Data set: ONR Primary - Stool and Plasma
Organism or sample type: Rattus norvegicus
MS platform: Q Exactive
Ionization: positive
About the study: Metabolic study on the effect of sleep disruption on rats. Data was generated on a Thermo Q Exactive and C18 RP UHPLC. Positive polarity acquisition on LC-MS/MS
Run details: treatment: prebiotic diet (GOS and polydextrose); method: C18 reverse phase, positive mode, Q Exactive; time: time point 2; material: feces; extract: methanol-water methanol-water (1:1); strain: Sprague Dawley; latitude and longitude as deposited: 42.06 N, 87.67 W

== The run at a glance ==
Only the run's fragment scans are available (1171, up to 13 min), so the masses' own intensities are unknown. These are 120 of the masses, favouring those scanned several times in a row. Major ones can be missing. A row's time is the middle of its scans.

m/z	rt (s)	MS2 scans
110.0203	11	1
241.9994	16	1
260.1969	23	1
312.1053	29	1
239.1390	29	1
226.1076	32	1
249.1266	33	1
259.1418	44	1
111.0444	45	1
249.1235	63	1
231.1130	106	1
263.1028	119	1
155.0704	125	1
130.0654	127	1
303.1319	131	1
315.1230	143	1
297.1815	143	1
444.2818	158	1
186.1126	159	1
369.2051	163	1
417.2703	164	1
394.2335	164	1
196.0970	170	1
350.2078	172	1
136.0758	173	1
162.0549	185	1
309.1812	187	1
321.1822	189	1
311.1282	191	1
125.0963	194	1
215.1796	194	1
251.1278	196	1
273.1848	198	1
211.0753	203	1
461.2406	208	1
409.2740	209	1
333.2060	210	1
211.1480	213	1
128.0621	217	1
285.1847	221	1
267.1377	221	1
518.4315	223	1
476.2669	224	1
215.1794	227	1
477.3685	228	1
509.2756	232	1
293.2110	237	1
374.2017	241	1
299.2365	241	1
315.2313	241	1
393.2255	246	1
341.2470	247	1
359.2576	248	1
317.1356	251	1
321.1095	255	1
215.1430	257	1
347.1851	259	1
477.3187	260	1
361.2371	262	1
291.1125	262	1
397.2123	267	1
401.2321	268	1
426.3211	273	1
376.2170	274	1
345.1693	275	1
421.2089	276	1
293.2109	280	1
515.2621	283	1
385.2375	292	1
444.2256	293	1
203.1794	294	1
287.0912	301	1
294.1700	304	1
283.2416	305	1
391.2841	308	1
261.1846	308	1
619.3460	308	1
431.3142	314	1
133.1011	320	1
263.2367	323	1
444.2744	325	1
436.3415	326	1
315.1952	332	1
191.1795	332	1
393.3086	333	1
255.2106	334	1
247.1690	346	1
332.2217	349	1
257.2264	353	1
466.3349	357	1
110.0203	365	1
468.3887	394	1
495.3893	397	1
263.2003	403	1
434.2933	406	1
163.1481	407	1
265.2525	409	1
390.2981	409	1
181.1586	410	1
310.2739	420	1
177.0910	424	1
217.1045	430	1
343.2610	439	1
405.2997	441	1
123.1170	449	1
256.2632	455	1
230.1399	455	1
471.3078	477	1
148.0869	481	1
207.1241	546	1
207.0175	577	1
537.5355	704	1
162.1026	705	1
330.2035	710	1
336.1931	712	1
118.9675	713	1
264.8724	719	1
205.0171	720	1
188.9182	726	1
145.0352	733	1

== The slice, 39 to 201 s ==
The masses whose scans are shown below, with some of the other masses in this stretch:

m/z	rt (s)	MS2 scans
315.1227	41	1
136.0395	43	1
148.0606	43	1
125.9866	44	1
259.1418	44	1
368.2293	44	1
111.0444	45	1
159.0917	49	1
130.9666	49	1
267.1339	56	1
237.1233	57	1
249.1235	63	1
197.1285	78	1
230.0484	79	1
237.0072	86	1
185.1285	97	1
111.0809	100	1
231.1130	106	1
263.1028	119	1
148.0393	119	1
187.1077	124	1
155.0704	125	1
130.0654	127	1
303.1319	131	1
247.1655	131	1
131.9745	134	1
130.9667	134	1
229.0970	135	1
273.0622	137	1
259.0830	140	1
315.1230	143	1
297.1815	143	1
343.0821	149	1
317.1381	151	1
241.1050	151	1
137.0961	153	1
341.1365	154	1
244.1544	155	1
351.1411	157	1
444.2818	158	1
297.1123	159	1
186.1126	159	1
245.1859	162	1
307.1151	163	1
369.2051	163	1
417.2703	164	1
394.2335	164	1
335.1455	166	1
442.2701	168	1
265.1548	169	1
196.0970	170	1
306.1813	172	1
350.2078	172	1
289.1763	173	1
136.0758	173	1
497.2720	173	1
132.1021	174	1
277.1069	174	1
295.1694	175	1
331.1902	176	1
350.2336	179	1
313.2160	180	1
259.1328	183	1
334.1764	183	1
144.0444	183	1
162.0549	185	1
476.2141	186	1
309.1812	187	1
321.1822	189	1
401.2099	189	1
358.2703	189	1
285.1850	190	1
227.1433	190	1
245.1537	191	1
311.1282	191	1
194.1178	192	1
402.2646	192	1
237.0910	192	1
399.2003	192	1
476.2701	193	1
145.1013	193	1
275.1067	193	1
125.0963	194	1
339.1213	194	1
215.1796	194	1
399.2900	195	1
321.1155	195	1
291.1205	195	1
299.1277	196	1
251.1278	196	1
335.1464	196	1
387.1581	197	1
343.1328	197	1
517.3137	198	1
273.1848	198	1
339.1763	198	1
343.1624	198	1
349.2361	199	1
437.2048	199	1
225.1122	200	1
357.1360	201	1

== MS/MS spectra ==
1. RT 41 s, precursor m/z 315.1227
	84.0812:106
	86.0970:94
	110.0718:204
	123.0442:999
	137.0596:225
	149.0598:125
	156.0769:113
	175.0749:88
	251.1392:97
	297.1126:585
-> Mass differences fit H2O to 297.1126. Low-mass fragments fit 156.0769 C6H10N3O2+, 123.0442 C7H7O2+, 110.0718 C5H8N3+, 86.0970 C5H12N+, 84.0812 C5H10N+. Often a marker: 110.0718 (histidine immonium); isomers are possible. No formula scored well. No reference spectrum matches.

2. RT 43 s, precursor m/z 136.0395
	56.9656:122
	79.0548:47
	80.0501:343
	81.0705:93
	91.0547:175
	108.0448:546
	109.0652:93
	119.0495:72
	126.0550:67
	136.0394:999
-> Mass differences fit CO to 108.0448. Tentatively 5-Aminosalicylic acid, Nc1ccc(O)c(C(=O)O)c1 (C7H7NO3, [M+H-H2O]+). Likely class: Benzene and substituted derivatives.
Candidates for C7H7NO3 [M+H-H2O]+, with the chance of each:
  5-Aminosalicylic acid, Nc1ccc(O)c(C(=O)O)c1: 0.63
  3-Hydroxyanthranilic acid, Nc1c(O)cccc1C(=O)O: 0.06
  3-aminosalicylic acid, Nc1cccc(C(=O)O)c1O: 0.04
  none of these: 0.27

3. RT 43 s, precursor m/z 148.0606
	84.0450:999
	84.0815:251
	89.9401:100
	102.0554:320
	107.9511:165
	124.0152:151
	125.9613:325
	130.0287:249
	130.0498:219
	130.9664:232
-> Mass differences fit H2O to 130.0498, CH2O2 to 102.0554, CH2O2 + H2O to 84.0450. Likely glutamic acid, NC(CCC(=O)O)C(=O)O (C5H9NO4, [M+H]+). Likely class: Carboxylic acids and derivatives.
Candidates for C5H9NO4 [M+H]+, with the chance of each:
  glutamic acid, NC(CCC(=O)O)C(=O)O: 0.89
  none of these: 0.11

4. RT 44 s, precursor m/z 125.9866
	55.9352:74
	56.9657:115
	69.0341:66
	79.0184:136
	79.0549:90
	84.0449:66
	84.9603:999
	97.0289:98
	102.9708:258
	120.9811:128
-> Likely calcium adduct ion: CaC3H4NO2+.

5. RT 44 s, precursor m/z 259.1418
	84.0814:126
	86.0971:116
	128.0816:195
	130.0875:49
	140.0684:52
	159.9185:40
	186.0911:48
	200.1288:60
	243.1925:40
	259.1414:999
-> Ion C13H20N2NaO2+, likely [M+Na]+ of C13H20N2O2; structure open. This ion alone may not settle the call.

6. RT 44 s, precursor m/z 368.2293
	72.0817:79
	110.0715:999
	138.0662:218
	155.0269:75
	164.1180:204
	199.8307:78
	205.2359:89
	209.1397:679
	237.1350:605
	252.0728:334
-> Ion C17H30N5O4+, likely [M+H]+ of C17H29N5O4; structure open.
Candidates for C17H29N5O4 [M+H]+, with the chance of each:
  CCC(C)C(NC(=O)C(NC(=O)C(N)Cc1cnc[nH]1)C(C)C)C(=O)O: 0.17
  CC(C)CC(NC(=O)C(NC(=O)C(N)Cc1cnc[nH]1)C(C)C)C(=O)O: 0.06
  none of these: 0.77

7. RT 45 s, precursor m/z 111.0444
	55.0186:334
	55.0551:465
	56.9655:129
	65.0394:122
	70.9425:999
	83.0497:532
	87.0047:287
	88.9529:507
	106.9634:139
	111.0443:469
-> Mass differences fit CO to 83.0497, CH2O2 to 65.0394. Composition C6H7O2+; not identified further.

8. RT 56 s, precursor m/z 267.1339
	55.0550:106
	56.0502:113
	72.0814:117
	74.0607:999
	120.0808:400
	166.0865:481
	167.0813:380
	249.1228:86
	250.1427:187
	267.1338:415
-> [M+H]+ of C13H18N2O4; a weak lead is H-Thr-Phe-OH, CC(O)C(N)C(=O)NC(Cc1ccccc1)C(=O)O or something close to it. Likely class: Carboxylic acids and derivatives.

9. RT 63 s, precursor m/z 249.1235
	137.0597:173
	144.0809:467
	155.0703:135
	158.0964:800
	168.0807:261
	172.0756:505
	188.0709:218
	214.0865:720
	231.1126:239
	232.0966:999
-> Ion C13H17N2O3+, likely [M+H]+ of C13H16N2O3; structure open.
Candidates for C13H16N2O3 [M+H]+, with the chance of each:
  2-amino-3-[2-(2-hydroxyethyl)-1H-indol-3-yl]propanoic acid, NC(Cc1c(CCO)[nH]c2ccccc12)C(=O)O: 0.19
  NC(CC12OCCC1Nc1ccccc12)C(=O)O: 0.03
  NC(CC12CCOC1Nc1ccccc12)C(=O)O: 0.03
  none of these: 0.75

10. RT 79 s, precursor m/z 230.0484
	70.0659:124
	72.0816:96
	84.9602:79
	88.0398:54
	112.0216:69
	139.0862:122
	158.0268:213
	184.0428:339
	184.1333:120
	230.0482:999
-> Mass differences fit CH2O2 to 184.0428. Low-mass fragments fit 88.0398 C3H6NO2+. No formula scored well. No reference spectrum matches.

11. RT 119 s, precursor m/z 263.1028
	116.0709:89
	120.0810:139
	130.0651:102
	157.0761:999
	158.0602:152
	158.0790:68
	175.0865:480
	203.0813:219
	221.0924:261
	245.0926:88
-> Ion C13H15N2O4+, likely [M+H]+ of C13H14N2O4; structure open. Likely class: Indoles and derivatives.
Candidates for C13H14N2O4 [M+H]+, with the chance of each:
  CC(=O)N1C(C(=O)O)CC2(O)c3ccccc3NC12: 0.40
  2-acetamido-3-(2-oxo-1,3-dihydroindol-3-yl)propanoic acid, CC(=O)NC(CC1C(=O)Nc2ccccc21)C(=O)O: 0.16
  none of these: 0.44

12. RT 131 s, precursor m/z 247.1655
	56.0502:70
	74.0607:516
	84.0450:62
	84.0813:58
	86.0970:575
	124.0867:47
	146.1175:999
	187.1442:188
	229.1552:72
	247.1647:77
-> Ion C11H23N2O4+, likely [M+H]+ of C11H22N2O4; structure open. Likely class: Carboxylic acids and derivatives.
Candidates for C11H22N2O4 [M+H]+, with the chance of each:
  COC(=O)C(CC(C)C)NC(=O)C(N)C(C)O (in silico): 0.10
  CCC(C)C(NC(=O)C(N)C(C)O)C(=O)OC (in silico): 0.03
  none of these: 0.87

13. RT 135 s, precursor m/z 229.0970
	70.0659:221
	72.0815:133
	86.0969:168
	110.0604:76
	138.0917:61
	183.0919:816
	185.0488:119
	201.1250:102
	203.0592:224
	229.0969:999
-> Mass differences fit CH2O2 to 183.0919. Ion C13H13N2O2+, likely [M+H]+ of C13H12N2O2; structure open.
Candidates for C13H12N2O2 [M+H]+, with the chance of each:
  1,4,5,10-tetrahydrophenazine-1-carboxylic acid, O=C(O)C1C=CCC2=C1Nc1ccccc1N2: 0.21
  CC1=NC(C(=O)O)Cc2c1[nH]c1ccccc21: 0.10
  none of these: 0.69

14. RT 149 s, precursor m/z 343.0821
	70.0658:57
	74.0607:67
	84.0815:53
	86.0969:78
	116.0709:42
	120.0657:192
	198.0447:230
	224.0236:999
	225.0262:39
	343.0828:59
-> Low-mass fragments fit 120.0657 C4H10NO3+, 86.0969 C5H12N+. No formula scored well. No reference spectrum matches.

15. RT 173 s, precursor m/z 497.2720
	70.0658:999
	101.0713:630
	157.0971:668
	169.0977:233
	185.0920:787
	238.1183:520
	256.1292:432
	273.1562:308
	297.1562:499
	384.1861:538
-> Tentative composition C22H37N6O7+. The call may need more than this one scan.
Candidates for C22H36N6O7 [M+H]+, with the chance of each:
  CCC(C)C(NC(=O)C1CCCN1C(=O)CN)C(=O)N1CCCC1C(=O)NC(CC(N)=O)C(=O)O: 0.10
  none of these: 0.90

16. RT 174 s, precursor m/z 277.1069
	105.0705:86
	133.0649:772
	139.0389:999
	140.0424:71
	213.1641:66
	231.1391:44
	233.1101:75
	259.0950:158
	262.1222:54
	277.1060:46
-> Tentative composition C15H17O5+. Possibly formed in the source.

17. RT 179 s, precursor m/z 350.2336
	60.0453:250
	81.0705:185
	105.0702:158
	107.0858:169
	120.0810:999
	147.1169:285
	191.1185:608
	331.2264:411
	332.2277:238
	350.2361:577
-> Low-mass fragments fit 147.1169 C11H15+, 120.0810 C8H10N+, 107.0858 C8H11+, 105.0702 C8H9+, 81.0705 C6H9+. Often a marker: 120.0810 (phenylalanine immonium); isomers are possible. No formula scored well. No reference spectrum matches.

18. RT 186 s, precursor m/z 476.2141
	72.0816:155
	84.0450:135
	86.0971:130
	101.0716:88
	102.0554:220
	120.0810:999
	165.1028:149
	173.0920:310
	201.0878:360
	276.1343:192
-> Low-mass fragments fit 173.0920 C7H13N2O3+, 165.1028 C9H13N2O+, 120.0810 C8H10N+, 102.0554 C4H8NO2+, 84.0450 C4H6NO+. Often a marker: 120.0810 (phenylalanine immonium); isomers are possible. Formula candidates: C22H30N5O7+, score 0.16. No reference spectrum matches.

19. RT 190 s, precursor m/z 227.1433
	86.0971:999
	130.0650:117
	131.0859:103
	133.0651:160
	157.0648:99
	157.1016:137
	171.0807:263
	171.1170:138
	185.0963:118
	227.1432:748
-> Mass differences fit C3H6 to 185.0963, C4H8 to 171.0807. Low-mass fragments fit 171.1170 C13H15+, 157.1016 C12H13+, 131.0859 C10H11+. No formula scored well. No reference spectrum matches.

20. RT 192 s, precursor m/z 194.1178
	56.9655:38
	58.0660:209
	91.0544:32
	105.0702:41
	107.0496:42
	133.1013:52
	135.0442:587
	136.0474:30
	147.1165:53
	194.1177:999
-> Mass differences fit C3H9N to 135.0442. Tentatively (4-carboxyphenyl)methyl-trimethylazanium, C[N+](C)(C)Cc1ccc(C(=O)O)cc1 (C11H16NO2, [M]+).
Candidates for C11H16NO2 [M]+, with the chance of each:
  (4-carboxyphenyl)methyl-trimethylazanium, C[N+](C)(C)Cc1ccc(C(=O)O)cc1: 0.52
  (3-carboxyphenyl)methyl-trimethylazanium, C[N+](C)(C)Cc1cccc(C(=O)O)c1: 0.06
  none of these: 0.42

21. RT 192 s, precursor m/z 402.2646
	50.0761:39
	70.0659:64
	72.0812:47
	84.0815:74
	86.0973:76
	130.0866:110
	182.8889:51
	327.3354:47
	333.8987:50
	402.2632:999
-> Tentative composition C24H36NO4+. This scan alone may not settle the call.
Candidates, with the chance of each:
  Aspochalasin E, CC1=CC2C=C(C)C(C)C3C(CC(C)C)NC(=O)C23C(=O)CC(O)C(O)C(O)CC1 as [M+H-H2O]+: 0.14
  Aspochalasin S, CC1=CC2C=C(C)C(C)C3C(CC(C)C)NC(=O)C23C(=O)CC(O)C(=O)CCC1 as [M+H]+: 0.09
  Flavipesine A, C=C1CCC(O)C23CCC(O)(O2)C24C(=O)NC(CC(C)C)C2C(C)C(C)=CC4C13 as [M+H]+: 0.05
  none of these: 0.72

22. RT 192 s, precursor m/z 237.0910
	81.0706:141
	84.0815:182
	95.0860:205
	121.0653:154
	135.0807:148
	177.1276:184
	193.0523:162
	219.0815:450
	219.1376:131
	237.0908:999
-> Mass differences fit H2O to 219.0815. Low-mass fragments fit 121.0653 C8H9O+, 95.0860 C7H11+. No formula scored well. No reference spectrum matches.

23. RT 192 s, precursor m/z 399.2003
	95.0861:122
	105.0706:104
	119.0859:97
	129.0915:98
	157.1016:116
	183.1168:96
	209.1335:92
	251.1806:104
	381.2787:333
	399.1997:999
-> Low-mass fragments fit 157.1016 C12H13+, 129.0915 C7H13O2+, 119.0859 C9H11+, 105.0706 C8H9+, 95.0861 C7H11+. No formula scored well. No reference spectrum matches.

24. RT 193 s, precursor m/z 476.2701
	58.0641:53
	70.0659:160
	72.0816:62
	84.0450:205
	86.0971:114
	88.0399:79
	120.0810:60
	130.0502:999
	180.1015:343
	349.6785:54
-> Low-mass fragments fit 130.0502 C5H8NO3+, 120.0810 C8H10N+, 88.0399 C3H6NO2+, 86.0971 C5H12N+, 84.0450 C4H6NO+. Often a marker: 84.0450 (glutamate or glutamine fragment); isomers are possible. No formula scored well. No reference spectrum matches.

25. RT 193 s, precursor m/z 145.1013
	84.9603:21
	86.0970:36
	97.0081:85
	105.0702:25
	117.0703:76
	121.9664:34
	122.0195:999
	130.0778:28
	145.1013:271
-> Composition C11H13+; not identified further. Possibly formed in the source. Much of the strong signal is not assigned to this ion.

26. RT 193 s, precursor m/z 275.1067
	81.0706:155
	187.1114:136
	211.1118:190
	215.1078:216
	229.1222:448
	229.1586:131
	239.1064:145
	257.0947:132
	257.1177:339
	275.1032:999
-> No formula scored well. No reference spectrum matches.

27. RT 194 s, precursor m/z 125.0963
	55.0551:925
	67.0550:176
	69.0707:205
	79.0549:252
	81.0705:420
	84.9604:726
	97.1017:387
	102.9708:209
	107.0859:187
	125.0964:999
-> Mass differences fit H2O to 107.0859, CO to 97.1017, C2H6O to 79.0549. Ion C8H13O+, likely [M+H]+ of C8H12O; structure open.

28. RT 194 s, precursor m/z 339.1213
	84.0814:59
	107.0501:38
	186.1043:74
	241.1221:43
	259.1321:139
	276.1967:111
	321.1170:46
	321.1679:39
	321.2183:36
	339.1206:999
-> Low-mass fragments fit 84.0814 C5H10N+. Often a marker: 84.0814 (lysine or pipecolate immonium); isomers are possible. No formula scored well. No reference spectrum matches.

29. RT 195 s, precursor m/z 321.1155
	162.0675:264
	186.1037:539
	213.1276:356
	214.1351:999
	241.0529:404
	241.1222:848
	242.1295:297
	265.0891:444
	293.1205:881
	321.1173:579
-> Mass differences fit CO to 293.1205. Formula candidates: C17H21O4S+, score 0.59. Top candidate: [M+H]+ of C17H20O4S. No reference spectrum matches.

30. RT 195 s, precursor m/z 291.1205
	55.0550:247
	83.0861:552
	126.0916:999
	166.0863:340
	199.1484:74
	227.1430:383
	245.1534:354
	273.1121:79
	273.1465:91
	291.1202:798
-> Tentative composition C14H20NaO5+. This scan alone may not settle the call. Much of the strong signal is not assigned to this ion.

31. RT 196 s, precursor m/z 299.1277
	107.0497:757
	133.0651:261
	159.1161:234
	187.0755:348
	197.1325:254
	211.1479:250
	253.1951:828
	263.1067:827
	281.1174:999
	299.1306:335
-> Mass differences fit H2O to 281.1174, 2 H2O to 263.1067. Tentatively Enterolactone, O=C1OCC(Cc2cccc(O)c2)C1Cc1cccc(O)c1 (C18H18O4, [M+H]+).
Candidates for C18H18O4 [M+H]+, with the chance of each:
  Enterolactone, O=C1OCC(Cc2cccc(O)c2)C1Cc1cccc(O)c1: 0.61
  4,5-bis[(3-hydroxyphenyl)methyl]oxolan-3-one, O=C1COC(Cc2cccc(O)c2)C1Cc1cccc(O)c1: 0.03
  none of these: 0.36

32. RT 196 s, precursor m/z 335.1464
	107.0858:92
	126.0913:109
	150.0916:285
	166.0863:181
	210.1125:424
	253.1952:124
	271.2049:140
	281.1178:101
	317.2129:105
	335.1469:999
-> Low-mass fragments fit 150.0916 C9H12NO+, 126.0913 C7H12NO+, 107.0858 C8H11+. No formula scored well. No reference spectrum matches.

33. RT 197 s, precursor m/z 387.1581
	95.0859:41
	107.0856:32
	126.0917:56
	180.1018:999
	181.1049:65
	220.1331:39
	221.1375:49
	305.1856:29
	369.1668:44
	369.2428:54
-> Tentative composition C17H27N2O6S+. This scan alone may not settle the call.

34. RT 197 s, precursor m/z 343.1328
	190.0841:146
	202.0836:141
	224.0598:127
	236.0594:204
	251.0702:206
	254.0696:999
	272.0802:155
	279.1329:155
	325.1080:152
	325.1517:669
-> No formula scored well. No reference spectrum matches.

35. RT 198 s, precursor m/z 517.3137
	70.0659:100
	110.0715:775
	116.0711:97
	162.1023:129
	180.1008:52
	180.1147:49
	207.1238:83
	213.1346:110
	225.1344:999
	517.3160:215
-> Low-mass fragments fit 116.0711 C5H10NO2+, 110.0715 C5H8N3+. Often a marker: 110.0715 (histidine immonium); isomers are possible. No formula scored well. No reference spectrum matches.

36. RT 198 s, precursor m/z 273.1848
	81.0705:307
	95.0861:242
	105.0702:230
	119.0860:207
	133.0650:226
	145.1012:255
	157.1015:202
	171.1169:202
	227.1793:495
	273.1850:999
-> Mass differences fit CH2O2 to 227.1793. Low-mass fragments fit 171.1169 C13H15+, 145.1012 C11H13+, 119.0860 C9H11+, 105.0702 C8H9+, 95.0861 C7H11+. No formula scored well. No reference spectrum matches.

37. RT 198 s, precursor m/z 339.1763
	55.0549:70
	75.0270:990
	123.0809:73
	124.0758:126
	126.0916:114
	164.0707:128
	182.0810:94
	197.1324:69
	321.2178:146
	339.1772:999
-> Low-mass fragments fit 126.0916 C7H12NO+, 124.0758 C7H10NO+, 123.0809 C8H11O+. No formula scored well. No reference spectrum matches.

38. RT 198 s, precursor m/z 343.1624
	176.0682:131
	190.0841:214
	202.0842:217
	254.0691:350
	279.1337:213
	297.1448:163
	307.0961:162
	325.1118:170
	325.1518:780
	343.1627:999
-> Mass differences fit H2O to 325.1518. Tentative composition C17H24N2NaO4+. This scan alone may not settle the call.

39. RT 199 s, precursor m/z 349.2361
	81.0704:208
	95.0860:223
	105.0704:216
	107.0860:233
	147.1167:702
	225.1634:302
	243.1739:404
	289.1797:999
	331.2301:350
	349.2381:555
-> Tentatively Alfadolone, CC12CC(=O)C3C(CCC4CC(O)CCC43C)C1CCC2C(=O)CO (C21H32O4, [M+H]+).
Candidates for C21H32O4 [M+H]+, with the chance of each:
  Alfadolone, CC12CC(=O)C3C(CCC4CC(O)CCC43C)C1CCC2C(=O)CO: 0.51
  CC(=O)C1(O)CCC2C3CCC4CC(O)CCC4(C)C3C(=O)CC21C: 0.10
  CC(=O)C1CCC2C3CCC4CC(O)C(O)CC4(C)C3C(=O)CC12C: 0.08
  CC(=O)C1(O)CCC2C3CC(=O)C4CC(O)CCC4(C)C3CCC21C: 0.05
  CC1(O)OC2OC3CC24C(CCC14)C1CCC2CC(O)CCC2(C)C31: 0.04
  none of these: 0.22

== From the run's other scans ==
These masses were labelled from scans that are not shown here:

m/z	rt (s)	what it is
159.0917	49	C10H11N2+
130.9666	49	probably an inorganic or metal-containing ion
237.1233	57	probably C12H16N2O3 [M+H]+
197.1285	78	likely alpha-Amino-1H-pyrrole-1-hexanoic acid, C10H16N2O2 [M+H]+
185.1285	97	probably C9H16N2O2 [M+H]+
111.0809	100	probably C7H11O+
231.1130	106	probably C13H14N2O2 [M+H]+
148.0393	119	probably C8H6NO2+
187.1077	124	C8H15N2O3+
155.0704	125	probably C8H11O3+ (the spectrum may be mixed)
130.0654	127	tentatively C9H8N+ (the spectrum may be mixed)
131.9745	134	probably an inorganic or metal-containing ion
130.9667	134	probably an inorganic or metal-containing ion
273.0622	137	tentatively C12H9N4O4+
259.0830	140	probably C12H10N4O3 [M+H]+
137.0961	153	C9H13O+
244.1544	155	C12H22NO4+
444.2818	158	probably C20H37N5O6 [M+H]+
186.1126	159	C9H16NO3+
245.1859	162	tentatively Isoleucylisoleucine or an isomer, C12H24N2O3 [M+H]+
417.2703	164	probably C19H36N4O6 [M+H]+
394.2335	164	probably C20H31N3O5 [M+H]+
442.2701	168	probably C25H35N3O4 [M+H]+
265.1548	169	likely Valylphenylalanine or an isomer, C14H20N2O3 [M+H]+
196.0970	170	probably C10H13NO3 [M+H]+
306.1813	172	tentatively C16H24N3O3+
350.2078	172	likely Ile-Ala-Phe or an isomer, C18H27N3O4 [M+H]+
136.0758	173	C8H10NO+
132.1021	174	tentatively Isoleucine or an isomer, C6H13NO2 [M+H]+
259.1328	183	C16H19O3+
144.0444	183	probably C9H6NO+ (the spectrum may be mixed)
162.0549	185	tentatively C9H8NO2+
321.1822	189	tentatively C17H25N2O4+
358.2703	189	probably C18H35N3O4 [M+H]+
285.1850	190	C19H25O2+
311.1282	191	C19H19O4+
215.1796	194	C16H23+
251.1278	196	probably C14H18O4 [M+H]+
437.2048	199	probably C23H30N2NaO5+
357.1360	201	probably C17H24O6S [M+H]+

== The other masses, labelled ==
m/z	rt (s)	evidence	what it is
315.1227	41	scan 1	unknown
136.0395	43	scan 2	tentatively 5-Aminosalicylic acid, C7H7NO3 [M+H-H2O]+
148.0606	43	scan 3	likely glutamic acid, C5H9NO4 [M+H]+
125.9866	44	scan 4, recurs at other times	probably a calcium adduct ion (perhaps background, or a peak's tail)
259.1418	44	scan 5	probably C13H20N2O2 [M+Na]+
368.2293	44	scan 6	probably C17H29N5O4 [M+H]+
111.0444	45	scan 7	probably C6H7O2+
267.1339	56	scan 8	tentatively H-Thr-Phe-OH or an isomer, C13H18N2O4 [M+H]+
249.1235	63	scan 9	probably C13H16N2O3 [M+H]+
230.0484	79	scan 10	unknown
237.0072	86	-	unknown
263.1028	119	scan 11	probably C13H14N2O4 [M+H]+
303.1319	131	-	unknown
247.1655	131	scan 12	probably C11H22N2O4 [M+H]+
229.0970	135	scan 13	probably C13H12N2O2 [M+H]+
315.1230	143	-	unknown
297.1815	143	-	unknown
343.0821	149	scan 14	unknown
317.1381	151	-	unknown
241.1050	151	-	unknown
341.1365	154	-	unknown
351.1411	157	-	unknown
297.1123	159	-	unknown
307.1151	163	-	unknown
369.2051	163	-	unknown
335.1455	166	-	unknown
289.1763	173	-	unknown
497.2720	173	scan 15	tentatively C22H37N6O7+
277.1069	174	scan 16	tentatively C15H17O5+
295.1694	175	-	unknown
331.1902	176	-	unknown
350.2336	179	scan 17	unknown
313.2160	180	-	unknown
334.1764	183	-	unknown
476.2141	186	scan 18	unknown
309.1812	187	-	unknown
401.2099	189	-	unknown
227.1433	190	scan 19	unknown
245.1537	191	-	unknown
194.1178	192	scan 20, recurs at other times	tentatively (4-carboxyphenyl)methyl-trimethylazanium, C11H16NO2 [M]+, usually a lab contaminant (perhaps background, or a peak's tail)
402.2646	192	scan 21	tentatively C24H36NO4+
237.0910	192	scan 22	unknown
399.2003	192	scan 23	unknown
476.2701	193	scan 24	unknown
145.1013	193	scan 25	probably C11H13+ (the spectrum may be mixed)
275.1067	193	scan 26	unknown
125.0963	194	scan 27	probably C8H12O [M+H]+
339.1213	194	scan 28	unknown
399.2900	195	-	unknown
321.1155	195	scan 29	unknown
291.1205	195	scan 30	tentatively C14H20NaO5+ (the spectrum may be mixed)
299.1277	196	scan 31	tentatively Enterolactone, C18H18O4 [M+H]+
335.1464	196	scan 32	unknown
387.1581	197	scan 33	tentatively C17H27N2O6S+
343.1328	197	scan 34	unknown
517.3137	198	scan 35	unknown
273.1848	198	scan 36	unknown
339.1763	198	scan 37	unknown
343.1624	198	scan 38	tentatively C17H24N2NaO4+
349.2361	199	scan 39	tentatively Alfadolone, C21H32O4 [M+H]+
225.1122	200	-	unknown